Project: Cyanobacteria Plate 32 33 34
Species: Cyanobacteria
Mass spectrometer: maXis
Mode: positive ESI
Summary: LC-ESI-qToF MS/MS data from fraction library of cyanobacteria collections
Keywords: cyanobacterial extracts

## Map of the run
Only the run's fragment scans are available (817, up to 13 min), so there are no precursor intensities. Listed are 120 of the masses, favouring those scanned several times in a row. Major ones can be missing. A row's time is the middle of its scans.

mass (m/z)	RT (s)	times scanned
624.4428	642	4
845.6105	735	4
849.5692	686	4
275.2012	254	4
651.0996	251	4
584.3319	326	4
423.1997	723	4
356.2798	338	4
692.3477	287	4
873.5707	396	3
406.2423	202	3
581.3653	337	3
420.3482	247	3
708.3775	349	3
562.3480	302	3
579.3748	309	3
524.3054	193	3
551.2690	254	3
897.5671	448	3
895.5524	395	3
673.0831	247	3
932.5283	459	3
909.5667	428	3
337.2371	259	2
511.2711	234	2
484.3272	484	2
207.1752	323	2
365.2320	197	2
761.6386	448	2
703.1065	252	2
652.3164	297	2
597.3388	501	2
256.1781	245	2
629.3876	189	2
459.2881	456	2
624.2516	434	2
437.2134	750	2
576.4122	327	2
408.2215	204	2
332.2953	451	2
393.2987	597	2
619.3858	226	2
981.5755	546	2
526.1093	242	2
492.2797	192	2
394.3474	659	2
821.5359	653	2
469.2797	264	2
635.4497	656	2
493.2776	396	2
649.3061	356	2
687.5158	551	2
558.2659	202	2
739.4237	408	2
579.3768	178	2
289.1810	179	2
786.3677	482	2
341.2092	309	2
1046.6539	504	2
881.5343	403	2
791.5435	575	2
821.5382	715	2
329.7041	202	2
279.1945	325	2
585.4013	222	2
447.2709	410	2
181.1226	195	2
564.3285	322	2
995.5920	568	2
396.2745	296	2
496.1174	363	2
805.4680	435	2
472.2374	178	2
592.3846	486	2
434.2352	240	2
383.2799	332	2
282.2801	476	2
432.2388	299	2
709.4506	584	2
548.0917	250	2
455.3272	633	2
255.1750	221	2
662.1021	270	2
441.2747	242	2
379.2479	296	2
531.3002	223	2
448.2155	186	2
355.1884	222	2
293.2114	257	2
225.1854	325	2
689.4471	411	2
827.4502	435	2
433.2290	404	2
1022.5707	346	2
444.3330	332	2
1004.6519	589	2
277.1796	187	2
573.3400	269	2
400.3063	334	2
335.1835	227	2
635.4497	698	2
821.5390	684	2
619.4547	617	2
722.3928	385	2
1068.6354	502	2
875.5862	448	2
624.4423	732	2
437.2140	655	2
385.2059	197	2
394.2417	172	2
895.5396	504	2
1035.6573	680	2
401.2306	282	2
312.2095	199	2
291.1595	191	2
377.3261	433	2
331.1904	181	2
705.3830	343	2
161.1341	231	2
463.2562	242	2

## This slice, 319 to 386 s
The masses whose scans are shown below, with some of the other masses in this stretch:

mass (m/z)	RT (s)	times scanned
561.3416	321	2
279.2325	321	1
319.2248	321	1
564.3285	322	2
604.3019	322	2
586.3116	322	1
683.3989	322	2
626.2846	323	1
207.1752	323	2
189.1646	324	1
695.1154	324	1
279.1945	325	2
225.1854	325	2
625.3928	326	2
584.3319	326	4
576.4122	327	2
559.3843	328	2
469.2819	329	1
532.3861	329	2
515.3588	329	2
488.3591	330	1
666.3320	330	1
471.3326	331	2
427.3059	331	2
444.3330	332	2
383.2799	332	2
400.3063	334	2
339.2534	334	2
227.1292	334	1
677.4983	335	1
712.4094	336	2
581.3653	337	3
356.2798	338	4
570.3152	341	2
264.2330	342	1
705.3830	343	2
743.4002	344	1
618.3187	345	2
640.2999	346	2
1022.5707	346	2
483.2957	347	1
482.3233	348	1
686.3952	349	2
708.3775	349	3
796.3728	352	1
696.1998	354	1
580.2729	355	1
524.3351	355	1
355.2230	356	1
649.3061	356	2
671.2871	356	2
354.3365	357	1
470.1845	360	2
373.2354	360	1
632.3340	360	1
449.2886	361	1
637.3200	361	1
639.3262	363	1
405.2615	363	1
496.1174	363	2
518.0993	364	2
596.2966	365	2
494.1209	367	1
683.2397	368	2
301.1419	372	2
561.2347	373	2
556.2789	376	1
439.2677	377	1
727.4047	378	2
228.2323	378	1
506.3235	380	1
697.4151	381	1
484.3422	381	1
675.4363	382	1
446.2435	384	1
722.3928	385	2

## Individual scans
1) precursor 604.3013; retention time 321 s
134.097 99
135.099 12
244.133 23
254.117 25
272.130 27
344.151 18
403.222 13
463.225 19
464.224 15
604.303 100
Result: Fragments with one fitting formula: 134.097 C9H12N+. Candidate ion formulas, none certain: C34H42N3O7+, score 0.15.

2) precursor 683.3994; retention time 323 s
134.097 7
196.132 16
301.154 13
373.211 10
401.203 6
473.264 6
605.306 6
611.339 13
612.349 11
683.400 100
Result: Fragments with one fitting formula: 134.097 C9H12N+.

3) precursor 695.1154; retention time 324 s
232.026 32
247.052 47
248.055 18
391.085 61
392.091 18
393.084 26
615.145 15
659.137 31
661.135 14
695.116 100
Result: Mass differences fit HCl to 659.137, HPO3 to 615.145.

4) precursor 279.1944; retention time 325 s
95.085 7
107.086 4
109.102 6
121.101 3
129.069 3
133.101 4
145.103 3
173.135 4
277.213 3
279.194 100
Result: Tentative composition C17H27O3+.

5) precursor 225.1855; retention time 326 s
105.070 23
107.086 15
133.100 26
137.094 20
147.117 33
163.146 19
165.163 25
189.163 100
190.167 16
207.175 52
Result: Likely formula C14H24O2 ([M+H]+, ion C14H25O2+). (p = 0.79).
Peak assignments:
- 105.070 C8H9+
- 107.086 C8H11+ loss of C6H14O2
- 147.117 C11H15+
- 189.163 C14H21+ loss of 2 H2O
- 207.175 C14H23O+ loss of H2O

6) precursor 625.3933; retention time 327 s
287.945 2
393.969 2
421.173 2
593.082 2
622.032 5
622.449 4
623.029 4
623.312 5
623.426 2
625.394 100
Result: Tentative composition C34H57O10+. The call may need more than this one scan.

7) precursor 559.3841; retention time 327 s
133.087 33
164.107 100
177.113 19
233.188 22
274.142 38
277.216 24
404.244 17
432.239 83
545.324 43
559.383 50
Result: Ion formula C30H55O9+; adduct and structure open. This ion alone may not settle the call.

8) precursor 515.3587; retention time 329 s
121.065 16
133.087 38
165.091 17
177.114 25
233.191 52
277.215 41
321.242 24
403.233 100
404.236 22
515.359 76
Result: Tentatively CC(C)(C)CC(C)(C)c1ccc(OCCOCCOCCOCCOCCOCCOCCO)cc1 (C28H50O8, [M+H]+). (p = 0.62).
Peak assignments:
- 121.065 C8H9O+
- 165.091 C10H13O2+
- 233.191 C16H25O+
- 277.215 C18H29O2+
- 321.242 C20H33O3+ loss of C8H18O5
- 403.233 C20H35O8+ loss of C8H16
- 515.359 C28H51O8+ precursor
Chance of each structure for C28H50O8 [M+H]+:
- CC(C)(C)CC(C)(C)c1ccc(OCCOCCOCCOCCOCCOCCOCCO)cc1 0.62
- not listed 0.38

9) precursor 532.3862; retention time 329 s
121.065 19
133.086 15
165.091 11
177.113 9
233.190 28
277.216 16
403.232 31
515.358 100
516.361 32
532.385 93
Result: Comes out with scan 8, and together they fit one molecule, C28H50O8, as [M+H]+ there and [M+NH4]+ here. [M+NH4]+ of C28H50O8, probably CC(C)(C)CC(C)(C)c1ccc(OCCOCCOCCOCCOCCOCCOCCO)cc1. (p = 0.75).
Peak assignments:
- 121.065 C8H9O+
- 165.091 C10H13O2+
- 233.190 C16H25O+ from *CCOc1ccc(C(C)(C)CC(C)(C)C)cc1
- 277.216 C18H29O2+ from *CCOCCOc1ccc(C(C)(C)CC(C)(C)C)cc1
- 403.232 C20H35O8+ from *c1ccc(OCCOCCOCCOCCOCCOCCOCCO)cc1
- 515.358 C28H51O8+ loss of NH3
- 532.385 C28H54NO8+ precursor
Chance of each structure for C28H50O8 [M+NH4]+:
- CC(C)(C)CC(C)(C)c1ccc(OCCOCCOCCOCCOCCOCCOCCO)cc1 0.75
- CCCCCC(C)(C)c1ccc(OCCOCCOCCOCCOCCOCCOCCO)cc1 0.04
- not listed 0.21

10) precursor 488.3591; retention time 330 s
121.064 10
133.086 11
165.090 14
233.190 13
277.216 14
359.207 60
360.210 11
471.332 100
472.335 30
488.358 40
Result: [M+NH4]+ of C26H46O7, probably CC(C)(C)CC(C)(C)c1ccc(OCCOCCOCCOCCOCCOCCO)cc1. (p = 0.76).
Peak assignments:
- 121.064 C8H9O+
- 165.090 C10H13O2+
- 233.190 C16H25O+ from *CCOc1ccc(C(C)(C)CC(C)(C)C)cc1
- 359.207 C18H31O7+ from *c1ccc(OCCOCCOCCOCCOCCOCCO)cc1
- 471.332 C26H47O7+ loss of NH3
- 488.358 C26H50NO7+ precursor
Chance of each structure for C26H46O7 [M+NH4]+:
- CC(C)(C)CC(C)(C)c1ccc(OCCOCCOCCOCCOCCOCCO)cc1 0.76
- not listed 0.24

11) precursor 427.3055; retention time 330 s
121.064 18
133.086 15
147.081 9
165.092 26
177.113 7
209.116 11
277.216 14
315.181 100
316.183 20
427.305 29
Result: [M+H]+ of C24H42O6, probably CC(C)(C)CC(C)(C)c1ccc(OCCOCCOCCOCCOCCO)cc1. (p = 0.72).
Peak assignments:
- 121.064 C8H9O+
- 147.081 C10H11O+
- 165.092 C10H13O2+
- 209.116 C12H17O3+
- 277.216 C18H29O2+ from *CCOCCOc1ccc(C(C)(C)CC(C)(C)C)cc1
- 315.181 C16H27O6+ from *c1ccc(OCCOCCOCCOCCOCCO)cc1
- 427.305 C24H43O6+ precursor
Chance of each structure for C24H42O6 [M+H]+:
- CC(C)(C)CC(C)(C)c1ccc(OCCOCCOCCOCCOCCO)cc1 0.72
- not listed 0.28

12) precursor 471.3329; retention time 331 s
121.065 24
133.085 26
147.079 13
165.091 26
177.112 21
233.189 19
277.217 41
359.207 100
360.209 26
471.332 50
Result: Comes out with scan 10, and together they fit one molecule, C26H46O7, as [M+NH4]+ there and [M+H]+ here. Tentatively CC(C)(C)CC(C)(C)c1ccc(OCCOCCOCCOCCOCCOCCO)cc1 (C26H46O7, [M+H]+). (p = 0.60). Class: Benzene and substituted derivatives.
Peak assignments:
- 121.065 C8H9O+
- 147.079 C10H11O+
- 165.091 C10H13O2+
- 233.189 C16H25O+
- 277.217 C18H29O2+ loss of C8H18O5
- 359.207 C18H31O7+ loss of C8H16
- 471.332 C26H47O7+ precursor
Chance of each structure for C26H46O7 [M+H]+:
- CC(C)(C)CC(C)(C)c1ccc(OCCOCCOCCOCCOCCOCCO)cc1 0.60
- not listed 0.40

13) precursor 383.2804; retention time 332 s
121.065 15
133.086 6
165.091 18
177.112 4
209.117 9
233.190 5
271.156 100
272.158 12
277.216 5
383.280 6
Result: Ion formula C22H39O5+; adduct and structure open.

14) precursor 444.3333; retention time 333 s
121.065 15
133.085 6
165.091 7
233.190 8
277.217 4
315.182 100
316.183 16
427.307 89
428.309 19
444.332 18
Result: Elutes with scan 11, and the two masses fit one molecule, C24H42O6, as [M+H]+ there and [M+NH4]+ here. [M+NH4]+ of C24H42O6, probably CC(C)(C)CC(C)(C)c1ccc(OCCOCCOCCOCCOCCO)cc1. (p = 0.75).
Peak assignments:
- 121.065 C8H9O+
- 165.091 C10H13O2+
- 233.190 C16H25O+ from *CCOc1ccc(C(C)(C)CC(C)(C)C)cc1
- 315.182 C16H27O6+ from *c1ccc(OCCOCCOCCOCCOCCO)cc1
- 427.307 C24H43O6+ loss of NH3
- 444.332 C24H46NO6+ precursor
Chance of each structure for C24H42O6 [M+NH4]+:
- CC(C)(C)CC(C)(C)c1ccc(OCCOCCOCCOCCOCCO)cc1 0.75
- CCCCCC(C)(C)c1ccc(OCCOCCOCCOCCOCCO)cc1 0.05
- not listed 0.20

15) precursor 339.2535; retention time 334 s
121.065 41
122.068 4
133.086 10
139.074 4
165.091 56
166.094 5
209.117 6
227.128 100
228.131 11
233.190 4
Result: Tentatively CC(C)(C)CC(C)(C)c1ccc(OCCOCCOCCO)cc1 (C20H34O4, [M+H]+). (p = 0.67).
Peak assignments:
- 121.065 C8H9O+
- 139.074 C8H11O2+
- 165.091 C10H13O2+ loss of C10H22O2
- 209.117 C12H17O3+ loss of C8H18O
- 227.128 C12H19O4+ loss of C8H16
Chance of each structure for C20H34O4 [M+H]+:
- CC(C)(C)CC(C)(C)c1ccc(OCCOCCOCCO)cc1 0.67
- CCCCCC(C)(C)c1ccc(OCCOCCOCCO)cc1 0.03
- not listed 0.30

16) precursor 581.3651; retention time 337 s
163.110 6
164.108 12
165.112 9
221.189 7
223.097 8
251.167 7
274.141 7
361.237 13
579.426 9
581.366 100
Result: Tentative composition C30H54NaO9+. This ion alone may not settle the call.

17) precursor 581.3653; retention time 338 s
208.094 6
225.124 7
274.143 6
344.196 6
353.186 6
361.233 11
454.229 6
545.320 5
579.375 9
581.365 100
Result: Tentative composition C30H54NaO9+. This ion alone may not settle the call. (p = 0.65).
Peak assignments:
- 361.233 C20H34NaO4+
- 581.365 C30H54NaO9+ precursor

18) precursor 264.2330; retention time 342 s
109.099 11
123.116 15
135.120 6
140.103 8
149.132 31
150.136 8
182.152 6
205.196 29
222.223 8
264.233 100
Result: Mass differences fit C2H2O to 222.223. Candidate ion formulas, none certain: C17H30NO+, score 0.70. The first would be C17H29NO as [M+H]+. If C17H30NO+: fragments: 205.196 C15H25+, 149.132 C11H17+, 123.116 C9H15+.

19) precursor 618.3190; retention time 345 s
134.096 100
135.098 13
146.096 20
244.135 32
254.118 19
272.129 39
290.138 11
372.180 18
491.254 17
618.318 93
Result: Fragments with one fitting formula: 146.096 C10H12N+, 134.096 C9H12N+.

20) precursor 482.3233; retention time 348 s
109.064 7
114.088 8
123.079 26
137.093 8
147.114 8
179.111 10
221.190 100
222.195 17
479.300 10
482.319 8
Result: Not annotated.

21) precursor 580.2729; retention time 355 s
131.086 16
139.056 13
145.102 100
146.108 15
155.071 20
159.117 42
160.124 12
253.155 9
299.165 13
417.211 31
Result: Fragments with one fitting formula: 159.117 C12H15+, 155.071 C8H11O3+, 145.102 C11H13+, 131.086 C10H11+.

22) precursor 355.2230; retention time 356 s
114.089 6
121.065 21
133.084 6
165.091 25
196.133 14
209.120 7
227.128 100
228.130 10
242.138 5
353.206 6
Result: Candidate ion formulas, none certain: C18H31N2O5+, score 0.49.

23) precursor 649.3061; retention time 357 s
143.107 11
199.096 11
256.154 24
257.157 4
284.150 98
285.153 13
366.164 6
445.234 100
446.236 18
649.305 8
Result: Likely formula C35H44N4O6S ([M+H]+, ion C35H45N4O6S+). (p = 0.86).
Peak assignments:
- 143.107 C8H15O2+
- 199.096 C10H15O4+
- 256.154 C13H22NO4+
- 284.150 C14H22NO5+
- 649.305 C35H45N4O6S+ precursor

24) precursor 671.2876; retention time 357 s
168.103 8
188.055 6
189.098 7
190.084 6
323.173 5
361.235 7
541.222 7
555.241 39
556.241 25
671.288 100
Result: Comes out with scan 23, and together they fit one molecule, C35H44N4O6S, as [M+H]+ there and [M+Na]+ here. The ion is then C35H44N4NaO6S+.
Peak assignments:
- 168.103 C9H14NO2+
- 188.055 C7H10NO5+
- 189.098 C6H13N4O3+
- 190.084 C9H13NNaO2+
- 671.288 C35H44N4NaO6S+ precursor

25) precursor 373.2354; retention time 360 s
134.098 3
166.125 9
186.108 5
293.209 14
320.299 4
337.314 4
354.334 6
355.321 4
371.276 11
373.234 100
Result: Ion formula C21H34NaO4+; adduct and structure open. This scan alone may not settle the call.

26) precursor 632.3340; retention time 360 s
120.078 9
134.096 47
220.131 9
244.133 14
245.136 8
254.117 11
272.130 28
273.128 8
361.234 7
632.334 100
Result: Fragments with one fitting formula: 134.096 C9H12N+.

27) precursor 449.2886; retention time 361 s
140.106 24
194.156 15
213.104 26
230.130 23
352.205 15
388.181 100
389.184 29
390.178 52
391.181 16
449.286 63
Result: Unknown.

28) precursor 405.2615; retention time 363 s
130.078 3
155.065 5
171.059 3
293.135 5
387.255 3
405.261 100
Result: Ion formula C22H38NaO5+; adduct and structure open. This ion alone may not settle the call.

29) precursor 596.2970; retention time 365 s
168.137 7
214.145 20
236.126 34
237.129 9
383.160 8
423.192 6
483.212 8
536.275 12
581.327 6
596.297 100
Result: Mass differences fit C2H4O2 to 536.275.

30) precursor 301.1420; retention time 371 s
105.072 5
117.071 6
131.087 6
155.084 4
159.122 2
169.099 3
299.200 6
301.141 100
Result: Tentative composition C16H22NaO4+.

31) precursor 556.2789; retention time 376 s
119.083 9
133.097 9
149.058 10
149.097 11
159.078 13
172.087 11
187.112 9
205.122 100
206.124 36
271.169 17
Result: Fragments with one fitting formula: 149.097 C10H13O+, 133.097 C5H13N2O2+.

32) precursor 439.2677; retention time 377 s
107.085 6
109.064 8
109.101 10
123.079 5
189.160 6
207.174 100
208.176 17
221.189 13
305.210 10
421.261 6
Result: Fragments with one fitting formula: 109.101 C8H13+, 107.085 C8H11+.

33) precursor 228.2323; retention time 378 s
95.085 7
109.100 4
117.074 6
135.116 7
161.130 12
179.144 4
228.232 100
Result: Tentative composition C14H30NO+.

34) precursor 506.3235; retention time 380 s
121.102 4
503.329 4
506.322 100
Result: Tentative composition C30H45NNaO4+. This ion alone may not settle the call.

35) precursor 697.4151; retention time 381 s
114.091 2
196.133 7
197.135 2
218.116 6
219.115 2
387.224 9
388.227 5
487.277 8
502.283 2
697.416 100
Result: Tentatively Veraguamide H, C#CCCCC1OC(=O)C(C(C)C)N(C)C(=O)C2CCCN2C(=O)C(C(C)C)OC(=O)C(C(C)C)N(C)C(=O)C(C(C)C)NC(=O)C1C or a related isomer (C36H58N4O8, [M+Na]+). (p = 0.51).
Peak assignments:
- 114.091 C6H12NO+
- 196.133 C11H18NO2+
- 697.416 C36H58N4NaO8+ precursor

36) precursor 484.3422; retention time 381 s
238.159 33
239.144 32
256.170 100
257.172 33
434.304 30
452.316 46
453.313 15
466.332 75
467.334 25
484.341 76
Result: Tentative composition C30H46NO4+. (p = 0.71).
Peak assignments:
- 238.159 C17H20N+
- 239.144 C17H19O+
- 256.170 C17H22NO+
- 434.304 C29H40NO2+
- 452.316 C29H42NO3+ loss of CH4O
- 466.332 C30H44NO3+ loss of H2O
- 484.341 C30H46NO4+ precursor

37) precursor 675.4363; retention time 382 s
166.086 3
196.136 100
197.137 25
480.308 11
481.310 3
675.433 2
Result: Elutes with scan 35, and together they fit one molecule, C36H58N4O8, as [M+Na]+ there and [M+H]+ here. That would make the ion C36H59N4O8+.

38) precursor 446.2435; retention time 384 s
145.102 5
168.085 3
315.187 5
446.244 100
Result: Likely formula C24H38ClNO3 ([M+Na]+, ion C24H38ClNNaO3+). This ion alone may not settle the call. (p = 0.88).
Peak assignments:
- 145.102 C11H13+
- 315.187 C21H28Cl+
- 446.244 C24H38ClNNaO3+ precursor

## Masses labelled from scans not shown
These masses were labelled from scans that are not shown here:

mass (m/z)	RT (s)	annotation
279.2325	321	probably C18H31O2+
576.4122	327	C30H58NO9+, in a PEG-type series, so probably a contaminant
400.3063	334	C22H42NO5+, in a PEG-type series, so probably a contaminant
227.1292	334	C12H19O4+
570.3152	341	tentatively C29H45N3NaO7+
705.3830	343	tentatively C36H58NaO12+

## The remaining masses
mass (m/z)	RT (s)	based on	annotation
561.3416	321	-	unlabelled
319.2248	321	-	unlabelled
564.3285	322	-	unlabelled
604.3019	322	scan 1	unlabelled
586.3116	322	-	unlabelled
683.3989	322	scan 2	unlabelled
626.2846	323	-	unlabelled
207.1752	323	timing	probably [M+H-H2O]+ of the molecule that gives 225.1854 (C14H24O2)
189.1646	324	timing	probably [M+H-2H2O]+ of the molecule that gives 225.1854 (C14H24O2)
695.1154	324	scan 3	unlabelled
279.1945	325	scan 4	tentatively C17H27O3+
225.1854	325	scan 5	probably C14H24O2 [M+H]+
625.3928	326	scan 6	tentatively C34H57O10+
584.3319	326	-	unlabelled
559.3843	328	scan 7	probably C30H55O9+, in a PEG-type series, so probably a contaminant
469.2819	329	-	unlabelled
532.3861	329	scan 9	likely CC(C)(C)CC(C)(C)c1ccc(OCCOCCOCCOCCOCCOCCOCCO)cc1, C28H50O8 [M+NH4]+, usually a lab contaminant
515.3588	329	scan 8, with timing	probably [M+H]+ of the molecule that gives 532.3861 (C28H50O8), usually a lab contaminant
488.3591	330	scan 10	likely CC(C)(C)CC(C)(C)c1ccc(OCCOCCOCCOCCOCCOCCO)cc1, C26H46O7 [M+NH4]+, usually a lab contaminant
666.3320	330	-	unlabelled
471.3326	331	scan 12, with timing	probably [M+H]+ of the molecule that gives 488.3591 (C26H46O7), usually a lab contaminant
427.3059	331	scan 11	likely CC(C)(C)CC(C)(C)c1ccc(OCCOCCOCCOCCOCCO)cc1, C24H42O6 [M+H]+, usually a lab contaminant
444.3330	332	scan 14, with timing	probably [M+NH4]+ of the molecule that gives 427.3059 (likely CC(C)(C)CC(C)(C)c1ccc(OCCOCCOCCOCCOCCO)cc1), usually a lab contaminant
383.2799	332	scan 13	probably C22H39O5+, in a PEG-type series, so probably a contaminant
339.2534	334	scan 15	tentatively CC(C)(C)CC(C)(C)c1ccc(OCCOCCOCCO)cc1, C20H34O4 [M+H]+, usually a lab contaminant
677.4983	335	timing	probably [2M+H]+ of the molecule that gives 339.2534 (tentatively CC(C)(C)CC(C)(C)c1ccc(OCCOCCOCCO)cc1), usually a lab contaminant
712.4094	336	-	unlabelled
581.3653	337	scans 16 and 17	tentatively C30H54NaO9+
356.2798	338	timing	probably [M+NH4]+ of the molecule that gives 339.2534 (tentatively CC(C)(C)CC(C)(C)c1ccc(OCCOCCOCCO)cc1), usually a lab contaminant
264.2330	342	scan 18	unlabelled
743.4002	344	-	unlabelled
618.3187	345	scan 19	unlabelled
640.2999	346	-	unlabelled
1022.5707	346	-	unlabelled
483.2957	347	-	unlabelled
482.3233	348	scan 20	unlabelled
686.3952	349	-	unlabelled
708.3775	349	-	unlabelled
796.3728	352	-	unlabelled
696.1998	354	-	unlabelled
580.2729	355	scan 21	unlabelled
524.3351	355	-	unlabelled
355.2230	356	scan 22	unlabelled
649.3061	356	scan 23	probably C35H44N4O6S [M+H]+
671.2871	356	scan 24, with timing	probably [M+Na]+ of the molecule that gives 649.3061 (C35H44N4O6S)
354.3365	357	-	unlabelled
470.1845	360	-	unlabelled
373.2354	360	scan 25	probably C21H34NaO4+
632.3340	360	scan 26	unlabelled
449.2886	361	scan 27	unlabelled
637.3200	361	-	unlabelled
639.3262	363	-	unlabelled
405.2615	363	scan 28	probably C22H38NaO5+
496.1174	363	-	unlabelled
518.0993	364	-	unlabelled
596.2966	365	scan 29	unlabelled
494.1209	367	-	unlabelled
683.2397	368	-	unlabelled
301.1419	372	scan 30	tentatively C16H22NaO4+
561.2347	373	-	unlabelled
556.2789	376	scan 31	unlabelled
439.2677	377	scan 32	unlabelled
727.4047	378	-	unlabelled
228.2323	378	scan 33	tentatively C14H30NO+
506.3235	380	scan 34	tentatively C30H45NNaO4+
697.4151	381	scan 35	tentatively Veraguamide H or an isomer, C36H58N4O8 [M+Na]+
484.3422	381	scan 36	tentatively C30H46NO4+
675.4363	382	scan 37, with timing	probably [M+H]+ of the molecule that gives 697.4151 (tentatively Veraguamide H or an isomer)
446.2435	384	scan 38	probably C24H38ClNO3 [M+Na]+
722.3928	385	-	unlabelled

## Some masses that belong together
- At 325 s, 3 masses probably come from one molecule, C14H24O2: 225.1854 [M+H]+, 207.1752 [M+H-H2O]+ and 189.1646 [M+H-2H2O]+.
- At 329 s, 2 masses probably come from one molecule, likely CC(C)(C)CC(C)(C)c1ccc(OCCOCCOCCOCCOCCOCCOCCO)cc1 (C28H50O8), usually a lab contaminant: 532.3861 [M+NH4]+ and 515.3588 [M+H]+.
- At 330 s, 2 masses probably come from one molecule, likely CC(C)(C)CC(C)(C)c1ccc(OCCOCCOCCOCCOCCOCCO)cc1 (C26H46O7), usually a lab contaminant: 488.3591 [M+NH4]+ and 471.3326 [M+H]+.
- At 331 s, 2 masses probably come from one molecule, likely CC(C)(C)CC(C)(C)c1ccc(OCCOCCOCCOCCOCCO)cc1 (C24H42O6), usually a lab contaminant: 427.3059 [M+H]+ and 444.3330 [M+NH4]+.
- At 334 s, 3 masses probably come from one molecule, tentatively CC(C)(C)CC(C)(C)c1ccc(OCCOCCOCCO)cc1 (C20H34O4), usually a lab contaminant: 339.2534 [M+H]+, 356.2798 [M+NH4]+ and 677.4983 [2M+H]+.
- At 356 s, 2 masses probably come from one molecule, C35H44N4O6S: 649.3061 [M+H]+ and 671.2871 [M+Na]+.
- At 381 s, 2 masses probably come from one molecule, tentatively Veraguamide H or an isomer (C36H58N4O8): 697.4151 [M+Na]+ and 675.4363 [M+H]+.